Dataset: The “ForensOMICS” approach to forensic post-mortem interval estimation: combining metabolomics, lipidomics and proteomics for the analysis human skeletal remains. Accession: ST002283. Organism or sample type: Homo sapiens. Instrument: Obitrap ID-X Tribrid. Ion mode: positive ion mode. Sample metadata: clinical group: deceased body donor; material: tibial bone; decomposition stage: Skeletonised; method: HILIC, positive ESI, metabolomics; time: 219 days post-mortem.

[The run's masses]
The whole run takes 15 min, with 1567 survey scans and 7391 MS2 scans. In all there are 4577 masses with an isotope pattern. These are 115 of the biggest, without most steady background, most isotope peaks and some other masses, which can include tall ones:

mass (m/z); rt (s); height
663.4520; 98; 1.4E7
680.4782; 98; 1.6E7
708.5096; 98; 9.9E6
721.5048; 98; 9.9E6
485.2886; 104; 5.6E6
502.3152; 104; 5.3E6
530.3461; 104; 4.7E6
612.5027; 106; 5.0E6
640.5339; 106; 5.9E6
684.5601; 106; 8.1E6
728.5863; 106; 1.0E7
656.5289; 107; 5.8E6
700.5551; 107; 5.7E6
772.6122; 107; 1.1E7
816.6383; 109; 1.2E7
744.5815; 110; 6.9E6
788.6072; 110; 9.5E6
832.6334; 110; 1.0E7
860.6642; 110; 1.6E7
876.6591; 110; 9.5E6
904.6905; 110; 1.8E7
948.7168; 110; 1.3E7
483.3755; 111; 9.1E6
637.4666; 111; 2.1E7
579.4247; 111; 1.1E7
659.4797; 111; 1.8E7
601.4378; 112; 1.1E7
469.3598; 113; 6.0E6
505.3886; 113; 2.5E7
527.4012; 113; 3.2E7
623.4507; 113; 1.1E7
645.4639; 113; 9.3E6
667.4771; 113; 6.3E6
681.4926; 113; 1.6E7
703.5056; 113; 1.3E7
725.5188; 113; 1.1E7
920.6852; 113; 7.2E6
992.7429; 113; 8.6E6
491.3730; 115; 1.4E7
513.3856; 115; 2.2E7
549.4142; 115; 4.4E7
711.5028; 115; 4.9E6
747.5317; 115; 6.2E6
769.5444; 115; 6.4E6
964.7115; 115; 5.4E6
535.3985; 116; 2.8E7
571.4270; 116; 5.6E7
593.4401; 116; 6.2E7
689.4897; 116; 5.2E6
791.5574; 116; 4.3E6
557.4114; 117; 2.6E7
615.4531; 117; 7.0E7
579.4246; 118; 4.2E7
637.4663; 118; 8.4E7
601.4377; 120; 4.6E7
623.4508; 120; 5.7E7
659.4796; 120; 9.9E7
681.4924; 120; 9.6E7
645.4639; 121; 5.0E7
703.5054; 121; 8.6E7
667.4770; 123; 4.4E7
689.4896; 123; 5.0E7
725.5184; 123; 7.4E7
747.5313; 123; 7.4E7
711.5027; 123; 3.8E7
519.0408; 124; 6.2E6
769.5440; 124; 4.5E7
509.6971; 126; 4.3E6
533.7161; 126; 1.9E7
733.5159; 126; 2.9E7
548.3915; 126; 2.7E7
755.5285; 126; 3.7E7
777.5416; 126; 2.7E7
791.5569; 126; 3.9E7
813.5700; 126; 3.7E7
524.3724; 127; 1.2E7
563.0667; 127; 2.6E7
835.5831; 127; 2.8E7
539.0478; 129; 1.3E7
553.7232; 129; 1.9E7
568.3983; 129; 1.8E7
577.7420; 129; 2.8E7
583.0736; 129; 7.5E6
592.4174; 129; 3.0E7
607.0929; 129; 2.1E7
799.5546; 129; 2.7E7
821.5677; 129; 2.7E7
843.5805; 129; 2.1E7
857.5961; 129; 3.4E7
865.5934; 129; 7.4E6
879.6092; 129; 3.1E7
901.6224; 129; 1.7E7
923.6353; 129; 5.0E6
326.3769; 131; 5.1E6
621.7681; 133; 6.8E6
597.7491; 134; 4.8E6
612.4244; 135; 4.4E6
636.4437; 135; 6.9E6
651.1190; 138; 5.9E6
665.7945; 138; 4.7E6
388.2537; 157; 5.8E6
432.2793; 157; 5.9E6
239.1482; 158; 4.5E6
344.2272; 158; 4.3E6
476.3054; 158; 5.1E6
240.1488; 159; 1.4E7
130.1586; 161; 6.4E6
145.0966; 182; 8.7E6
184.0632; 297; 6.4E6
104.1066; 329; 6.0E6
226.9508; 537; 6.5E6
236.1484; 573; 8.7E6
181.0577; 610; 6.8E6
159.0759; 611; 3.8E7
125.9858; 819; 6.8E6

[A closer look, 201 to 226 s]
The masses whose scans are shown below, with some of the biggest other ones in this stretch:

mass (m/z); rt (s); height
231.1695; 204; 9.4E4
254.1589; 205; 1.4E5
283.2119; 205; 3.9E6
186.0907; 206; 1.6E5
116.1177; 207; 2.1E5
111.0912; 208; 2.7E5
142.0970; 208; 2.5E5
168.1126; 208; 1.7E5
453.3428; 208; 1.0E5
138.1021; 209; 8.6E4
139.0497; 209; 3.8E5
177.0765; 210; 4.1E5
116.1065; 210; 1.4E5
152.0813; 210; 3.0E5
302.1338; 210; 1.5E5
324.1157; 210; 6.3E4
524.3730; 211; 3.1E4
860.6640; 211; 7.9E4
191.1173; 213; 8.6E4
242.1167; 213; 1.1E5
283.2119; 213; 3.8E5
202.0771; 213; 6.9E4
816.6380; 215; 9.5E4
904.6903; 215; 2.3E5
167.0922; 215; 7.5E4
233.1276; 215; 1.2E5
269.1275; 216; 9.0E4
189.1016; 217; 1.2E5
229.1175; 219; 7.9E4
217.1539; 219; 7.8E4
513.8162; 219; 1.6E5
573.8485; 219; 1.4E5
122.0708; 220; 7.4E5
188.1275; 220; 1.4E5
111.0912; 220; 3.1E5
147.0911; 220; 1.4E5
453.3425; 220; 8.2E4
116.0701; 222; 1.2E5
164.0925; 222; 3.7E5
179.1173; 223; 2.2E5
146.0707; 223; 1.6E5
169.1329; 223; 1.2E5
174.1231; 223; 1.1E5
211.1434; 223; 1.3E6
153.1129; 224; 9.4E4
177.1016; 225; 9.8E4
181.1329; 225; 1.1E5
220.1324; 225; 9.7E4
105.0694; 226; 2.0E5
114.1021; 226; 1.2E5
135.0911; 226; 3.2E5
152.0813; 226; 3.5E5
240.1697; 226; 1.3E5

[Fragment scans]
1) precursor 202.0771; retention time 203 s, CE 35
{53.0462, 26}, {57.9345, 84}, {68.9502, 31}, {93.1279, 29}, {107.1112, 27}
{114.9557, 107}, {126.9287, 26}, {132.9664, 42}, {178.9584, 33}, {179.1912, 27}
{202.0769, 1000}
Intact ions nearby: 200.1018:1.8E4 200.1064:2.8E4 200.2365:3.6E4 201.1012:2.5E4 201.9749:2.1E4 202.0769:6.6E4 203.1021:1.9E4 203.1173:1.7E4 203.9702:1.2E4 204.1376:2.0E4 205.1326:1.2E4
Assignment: Likely inorganic or metal-containing ion.

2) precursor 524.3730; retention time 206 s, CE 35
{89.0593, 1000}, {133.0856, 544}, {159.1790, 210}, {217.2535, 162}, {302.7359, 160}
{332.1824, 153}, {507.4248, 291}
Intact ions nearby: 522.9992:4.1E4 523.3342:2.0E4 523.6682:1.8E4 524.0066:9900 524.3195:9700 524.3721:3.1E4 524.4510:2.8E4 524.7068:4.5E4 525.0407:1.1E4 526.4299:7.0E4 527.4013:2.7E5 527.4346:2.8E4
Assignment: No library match. No confident formula. The spectrum may be mixed.

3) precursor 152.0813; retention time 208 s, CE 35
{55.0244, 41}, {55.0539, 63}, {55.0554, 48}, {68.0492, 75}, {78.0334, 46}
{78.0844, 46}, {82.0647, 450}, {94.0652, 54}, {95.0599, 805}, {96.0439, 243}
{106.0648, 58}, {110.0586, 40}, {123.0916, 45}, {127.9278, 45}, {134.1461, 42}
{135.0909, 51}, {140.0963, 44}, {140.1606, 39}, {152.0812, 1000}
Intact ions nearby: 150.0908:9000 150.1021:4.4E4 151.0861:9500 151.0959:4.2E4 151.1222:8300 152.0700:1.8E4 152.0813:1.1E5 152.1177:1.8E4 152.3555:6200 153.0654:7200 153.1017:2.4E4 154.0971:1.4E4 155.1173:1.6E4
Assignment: C7H10N3O+; most likely C7H9N3O as [M+H]+. No structure assigned.
Peaks:
  152.0812 precursor
  110.0586 C6H8NO+ loss of CH2N2
  96.0439 C5H6NO+ loss of C2H4N2
  95.0599 C5H7N2+ loss of C2H3NO
  94.0652 C6H8N+ loss of CH2N2O
  82.0647 C5H8N+ loss of C2H2N2O
  78.0334 C5H4N+ loss of C2H6N2O
  68.0492 C4H6N+ loss of C3H4N2O
  55.0539 C4H7+ loss of C3H3N3O

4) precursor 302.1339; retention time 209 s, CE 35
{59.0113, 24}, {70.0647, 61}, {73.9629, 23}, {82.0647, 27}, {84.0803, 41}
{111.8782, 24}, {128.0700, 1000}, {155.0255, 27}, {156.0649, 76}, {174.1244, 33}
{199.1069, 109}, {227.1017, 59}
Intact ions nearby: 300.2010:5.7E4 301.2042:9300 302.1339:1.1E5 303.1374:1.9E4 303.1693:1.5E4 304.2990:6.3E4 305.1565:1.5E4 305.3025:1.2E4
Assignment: C12H20N3O6+; most likely C12H19N3O6 as [M+H]+. No structure assigned.
Peaks:
  227.1017 C10H15N2O4+ loss of C2H5NO2
  199.1069 C9H15N2O3+
  156.0649 C7H10NO3+
  128.0700 C6H10NO2+
  84.0803 C5H10N+
  70.0647 C4H8N+
Chance of each structure for C12H19N3O6 [M+H]+:
  COC(=O)N1CCCC1C(=O)NC(C)C(=O)NCC(=O)O (in silico): 21%
  something else: 79%

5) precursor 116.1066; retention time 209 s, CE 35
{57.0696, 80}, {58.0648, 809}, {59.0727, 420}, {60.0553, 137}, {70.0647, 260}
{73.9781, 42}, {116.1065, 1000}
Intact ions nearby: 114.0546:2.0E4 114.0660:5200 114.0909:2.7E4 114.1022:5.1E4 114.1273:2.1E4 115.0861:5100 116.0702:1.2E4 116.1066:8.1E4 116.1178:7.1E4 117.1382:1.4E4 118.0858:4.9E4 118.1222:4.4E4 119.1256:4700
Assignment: Ion formula C6H14NO+; adduct and structure open.
Peaks:
  116.1065 precursor
  70.0647 C4H8N+ loss of C2H6O
  58.0648 C3H8N+ loss of C3H6O
  57.0696 C4H9+ loss of C2H5NO
Chance of each structure for C6H14NO [M]+:
  Acetonyltrimethylammonium, CC(=O)C[N+](C)(C)C: 36%
  2-methoxyethenyl(trimethyl)azanium, COC=C[N+](C)(C)C: 4%
  trimethyl(prop-2-enoxy)azanium, C=CCO[N+](C)(C)C: 3%
  something else: 57%

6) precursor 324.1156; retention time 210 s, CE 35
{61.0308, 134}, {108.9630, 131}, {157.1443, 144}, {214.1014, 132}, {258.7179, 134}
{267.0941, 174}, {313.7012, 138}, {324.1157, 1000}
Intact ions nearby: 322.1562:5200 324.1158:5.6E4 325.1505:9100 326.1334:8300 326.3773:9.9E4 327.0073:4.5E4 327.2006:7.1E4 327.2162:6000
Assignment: Comes out with scan 4, and together they fit one molecule, C12H19N3O6, as [M+H]+ there and [M+Na]+ here. [M+Na]+ of C12H19N3O6; a weak lead is Glypromate, NCC(=O)N1CCCC1C(=O)NC(CCC(=O)O)C(=O)O or something close to it.

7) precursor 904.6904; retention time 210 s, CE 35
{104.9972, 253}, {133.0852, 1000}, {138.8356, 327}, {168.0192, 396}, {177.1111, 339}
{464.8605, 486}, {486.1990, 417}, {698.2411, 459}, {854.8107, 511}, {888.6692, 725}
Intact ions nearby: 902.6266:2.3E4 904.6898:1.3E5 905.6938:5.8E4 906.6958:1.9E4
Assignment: Best ion formula, uncertain: C46H98NO15+. A better scan would help confirm this.

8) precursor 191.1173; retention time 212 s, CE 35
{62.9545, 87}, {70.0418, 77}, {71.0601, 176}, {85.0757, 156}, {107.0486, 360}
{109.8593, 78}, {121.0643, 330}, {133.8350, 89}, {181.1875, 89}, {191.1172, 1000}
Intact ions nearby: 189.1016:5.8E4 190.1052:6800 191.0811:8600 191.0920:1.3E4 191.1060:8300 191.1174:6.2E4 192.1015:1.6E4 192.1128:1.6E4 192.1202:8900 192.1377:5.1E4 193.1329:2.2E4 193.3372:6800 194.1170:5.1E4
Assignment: Ion formula C11H15N2O+; adduct and structure open.
Peaks:
  191.1172 precursor
  121.0643 C8H9O+ loss of C3H6N2
  107.0486 C7H7O+ loss of C4H8N2
  85.0757 C4H9N2+
  71.0601 C3H7N2+
Chance of each structure for C11H14N2O [M+H]+:
  4-[2-(4,5-dihydro-1H-imidazol-2-yl)ethyl]phenol, Oc1ccc(CCC2=NCCN2)cc1: 23%
  something else: 77%

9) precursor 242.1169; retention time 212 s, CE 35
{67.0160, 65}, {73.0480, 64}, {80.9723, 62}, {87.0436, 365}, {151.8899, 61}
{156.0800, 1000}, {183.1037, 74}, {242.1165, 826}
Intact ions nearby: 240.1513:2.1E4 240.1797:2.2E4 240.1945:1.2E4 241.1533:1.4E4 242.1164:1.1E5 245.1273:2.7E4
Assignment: Ion formula C15H16NO2+; adduct and structure open.
Peaks:
  242.1165 precursor
  156.0800 C11H10N+ loss of C4H6O2
  87.0436 C4H7O2+

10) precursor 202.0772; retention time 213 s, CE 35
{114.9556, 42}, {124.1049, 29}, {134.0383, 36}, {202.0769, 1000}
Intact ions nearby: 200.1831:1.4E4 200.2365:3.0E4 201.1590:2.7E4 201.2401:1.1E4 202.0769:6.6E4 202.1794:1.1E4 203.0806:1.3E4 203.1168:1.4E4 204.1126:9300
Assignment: Likely inorganic or metal-containing ion. A better scan would help confirm this.

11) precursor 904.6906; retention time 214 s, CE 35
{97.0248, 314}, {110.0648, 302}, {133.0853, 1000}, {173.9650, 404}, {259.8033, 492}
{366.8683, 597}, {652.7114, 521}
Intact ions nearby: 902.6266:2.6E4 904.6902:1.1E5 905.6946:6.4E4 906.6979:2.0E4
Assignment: Best ion formula, uncertain: C46H98NO15+. A better scan would help confirm this.

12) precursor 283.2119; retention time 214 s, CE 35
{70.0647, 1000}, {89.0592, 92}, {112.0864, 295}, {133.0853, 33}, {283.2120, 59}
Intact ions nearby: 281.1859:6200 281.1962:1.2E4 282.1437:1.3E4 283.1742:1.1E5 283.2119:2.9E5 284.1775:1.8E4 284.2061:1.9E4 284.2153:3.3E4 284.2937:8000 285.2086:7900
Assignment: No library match. Formula candidates: C14H27N4O2+, score 0.82. The first would be C14H26N4O2 as [M+H]+. Under C14H27N4O2+: fragment formulas: 112.0864 C5H10N3+, 70.0647 C4H8N+.

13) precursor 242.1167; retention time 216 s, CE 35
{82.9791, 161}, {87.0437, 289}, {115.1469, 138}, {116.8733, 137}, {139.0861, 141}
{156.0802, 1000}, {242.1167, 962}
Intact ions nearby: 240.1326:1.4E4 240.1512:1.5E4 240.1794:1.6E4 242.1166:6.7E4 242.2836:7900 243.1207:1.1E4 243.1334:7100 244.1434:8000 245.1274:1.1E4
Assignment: Best ion formula, uncertain: C15H16NO2+.
Peaks:
  242.1167 precursor
  156.0802 C11H10N+ loss of C4H6O2
  87.0437 C4H7O2+

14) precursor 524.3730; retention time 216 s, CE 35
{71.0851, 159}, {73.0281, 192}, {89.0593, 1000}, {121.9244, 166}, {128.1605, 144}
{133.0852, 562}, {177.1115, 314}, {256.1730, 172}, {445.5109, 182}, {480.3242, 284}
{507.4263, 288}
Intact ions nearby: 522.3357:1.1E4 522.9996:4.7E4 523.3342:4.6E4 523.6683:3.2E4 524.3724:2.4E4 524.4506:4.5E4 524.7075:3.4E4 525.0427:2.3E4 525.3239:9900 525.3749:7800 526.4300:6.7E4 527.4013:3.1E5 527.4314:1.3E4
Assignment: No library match. No confident formula. The spectrum may be mixed.

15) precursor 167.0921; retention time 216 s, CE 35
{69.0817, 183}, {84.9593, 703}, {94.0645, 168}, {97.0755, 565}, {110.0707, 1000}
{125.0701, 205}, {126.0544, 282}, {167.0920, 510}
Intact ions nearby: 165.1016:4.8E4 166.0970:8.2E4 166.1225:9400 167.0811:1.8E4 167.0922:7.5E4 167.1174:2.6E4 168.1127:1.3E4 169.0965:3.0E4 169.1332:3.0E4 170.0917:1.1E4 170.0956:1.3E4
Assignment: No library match. No confident formula.

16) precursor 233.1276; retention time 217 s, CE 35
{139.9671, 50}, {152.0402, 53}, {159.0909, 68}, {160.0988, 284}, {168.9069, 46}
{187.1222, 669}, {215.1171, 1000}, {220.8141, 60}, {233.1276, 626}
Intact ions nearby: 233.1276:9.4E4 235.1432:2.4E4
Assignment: C13H17N2O2+; most likely C13H16N2O2 as [M+H]+. No structure assigned. Likely class: Benzimidazoles.
Peaks:
  233.1276 precursor
  215.1171 C13H15N2O+ loss of H2O
  187.1222 C12H15N2+ loss of CH2O2
  160.0988 C10H12N2+•
  159.0909 C10H11N2+ loss of C3H6O2

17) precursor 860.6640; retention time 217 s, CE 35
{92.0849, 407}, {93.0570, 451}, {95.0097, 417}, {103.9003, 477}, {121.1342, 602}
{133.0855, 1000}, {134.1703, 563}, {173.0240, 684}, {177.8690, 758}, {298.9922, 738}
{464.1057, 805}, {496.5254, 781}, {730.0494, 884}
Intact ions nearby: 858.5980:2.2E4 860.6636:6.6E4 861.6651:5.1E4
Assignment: Best ion formula, uncertain: C44H94NO14+. A better scan would help confirm this.

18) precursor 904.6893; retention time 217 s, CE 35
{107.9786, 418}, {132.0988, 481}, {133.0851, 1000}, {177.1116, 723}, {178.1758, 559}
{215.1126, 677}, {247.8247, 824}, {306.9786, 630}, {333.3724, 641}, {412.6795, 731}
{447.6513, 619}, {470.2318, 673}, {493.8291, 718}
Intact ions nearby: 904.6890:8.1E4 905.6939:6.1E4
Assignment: Best ion formula, uncertain: C46H98NO15+. A better scan would help confirm this. Some main peaks are unassigned, so the spectrum may be mixed.

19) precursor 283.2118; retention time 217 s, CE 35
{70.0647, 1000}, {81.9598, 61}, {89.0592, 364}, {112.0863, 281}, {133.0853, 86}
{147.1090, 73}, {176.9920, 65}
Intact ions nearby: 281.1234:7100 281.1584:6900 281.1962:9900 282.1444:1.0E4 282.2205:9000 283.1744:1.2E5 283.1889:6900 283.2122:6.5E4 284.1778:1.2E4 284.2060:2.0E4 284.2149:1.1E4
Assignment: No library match. Formula candidates: C14H27N4O2+, score 0.70. Under C14H27N4O2+: fragments: 112.0863 C5H10N3+, 70.0647 C4H8N+. The spectrum may be mixed.

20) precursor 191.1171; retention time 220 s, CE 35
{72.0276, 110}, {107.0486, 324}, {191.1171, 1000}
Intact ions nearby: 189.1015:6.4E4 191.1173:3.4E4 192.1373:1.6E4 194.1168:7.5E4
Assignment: Ion formula C11H15N2O+; adduct and structure open. A better scan would help confirm this.
Peaks:
  191.1171 precursor
  107.0486 C7H7O+ loss of C4H8N2

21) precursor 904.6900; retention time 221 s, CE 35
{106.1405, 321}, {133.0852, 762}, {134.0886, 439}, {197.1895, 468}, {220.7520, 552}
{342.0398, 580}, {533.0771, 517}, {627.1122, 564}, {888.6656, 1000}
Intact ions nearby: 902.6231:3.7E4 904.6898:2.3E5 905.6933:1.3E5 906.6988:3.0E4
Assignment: Best ion formula, uncertain: C46H98NO15+. A better scan would help confirm this.

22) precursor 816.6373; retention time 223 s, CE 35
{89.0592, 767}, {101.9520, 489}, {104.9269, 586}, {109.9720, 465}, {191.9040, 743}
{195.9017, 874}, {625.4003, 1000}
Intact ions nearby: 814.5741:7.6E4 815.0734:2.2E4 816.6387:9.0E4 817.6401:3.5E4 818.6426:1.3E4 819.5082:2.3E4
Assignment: Best ion formula, uncertain: C42H90NO13+. A better scan would help confirm this. Some main peaks are unassigned, so the spectrum may be mixed.

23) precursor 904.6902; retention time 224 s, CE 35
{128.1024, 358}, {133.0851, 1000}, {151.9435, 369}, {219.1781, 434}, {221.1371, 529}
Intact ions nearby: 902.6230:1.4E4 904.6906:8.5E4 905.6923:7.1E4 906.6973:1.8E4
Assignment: [M+NH4]+ of C46H94O15; a weak lead is CCCCCCCCCCCCCCCCCCOCCOCCOCCOCCOCCOCCOCCOCCOCCOCCOCCOCCOCCOCCO or something close to it. A better scan would help confirm this.
Peaks:
  221.1371 C10H21O5+
  133.0851 C6H13O3+

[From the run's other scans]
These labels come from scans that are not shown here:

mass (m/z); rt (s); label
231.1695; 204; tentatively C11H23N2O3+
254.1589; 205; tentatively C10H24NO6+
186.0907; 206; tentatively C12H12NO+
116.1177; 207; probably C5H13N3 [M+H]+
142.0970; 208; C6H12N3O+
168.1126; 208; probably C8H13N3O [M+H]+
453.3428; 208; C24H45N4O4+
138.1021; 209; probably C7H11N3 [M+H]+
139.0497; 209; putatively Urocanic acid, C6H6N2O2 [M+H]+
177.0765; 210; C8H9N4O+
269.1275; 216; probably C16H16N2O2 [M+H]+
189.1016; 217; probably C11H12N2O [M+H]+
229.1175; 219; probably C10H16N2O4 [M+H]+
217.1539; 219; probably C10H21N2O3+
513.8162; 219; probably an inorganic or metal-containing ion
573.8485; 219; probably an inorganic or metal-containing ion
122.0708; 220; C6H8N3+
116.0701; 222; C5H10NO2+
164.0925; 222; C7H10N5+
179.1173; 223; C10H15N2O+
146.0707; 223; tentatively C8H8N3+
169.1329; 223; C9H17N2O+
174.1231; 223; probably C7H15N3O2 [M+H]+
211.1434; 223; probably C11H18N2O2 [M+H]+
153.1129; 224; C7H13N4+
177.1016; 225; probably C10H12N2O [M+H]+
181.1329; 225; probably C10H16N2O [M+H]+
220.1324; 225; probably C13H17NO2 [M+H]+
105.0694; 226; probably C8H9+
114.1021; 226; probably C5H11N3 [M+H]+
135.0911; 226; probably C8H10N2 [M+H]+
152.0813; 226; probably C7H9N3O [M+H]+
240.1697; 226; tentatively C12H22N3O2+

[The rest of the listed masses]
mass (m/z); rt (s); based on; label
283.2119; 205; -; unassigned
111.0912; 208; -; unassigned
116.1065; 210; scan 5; C6H14NO+
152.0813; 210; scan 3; probably C7H9N3O [M+H]+
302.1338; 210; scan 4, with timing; probably [M+H]+ of the molecule that gives 324.1157 (tentatively Glypromate or an isomer)
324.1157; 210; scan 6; tentatively Glypromate or an isomer, C12H19N3O6 [M+Na]+
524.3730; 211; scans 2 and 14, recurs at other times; unassigned (perhaps background, or a peak's tail)
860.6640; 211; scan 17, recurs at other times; tentatively C44H94NO14+ (perhaps background, or a peak's tail)
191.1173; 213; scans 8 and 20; C11H15N2O+
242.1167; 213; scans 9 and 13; C15H16NO2+
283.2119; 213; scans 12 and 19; unassigned
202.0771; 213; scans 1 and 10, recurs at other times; probably an inorganic or metal-containing ion (perhaps background, or a peak's tail)
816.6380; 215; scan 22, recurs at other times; tentatively C42H90NO13+ (the spectrum may be mixed) (perhaps background, or a peak's tail)
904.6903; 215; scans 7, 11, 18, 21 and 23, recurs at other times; tentatively CCCCCCCCCCCCCCCCCCOCCOCCOCCOCCOCCOCCOCCOCCOCCOCCOCCOCCOCCOCCO or an isomer, C46H94O15 [M+NH4]+, usually a lab contaminant (perhaps background, or a peak's tail)
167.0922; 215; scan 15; unassigned
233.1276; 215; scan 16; probably C13H16N2O2 [M+H]+
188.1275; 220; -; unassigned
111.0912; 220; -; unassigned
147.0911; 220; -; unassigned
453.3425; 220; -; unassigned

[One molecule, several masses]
- At 210 s, 2 masses probably come from one molecule, tentatively Glypromate or an isomer (C12H19N3O6): 324.1157 [M+Na]+ and 302.1338 [M+H]+.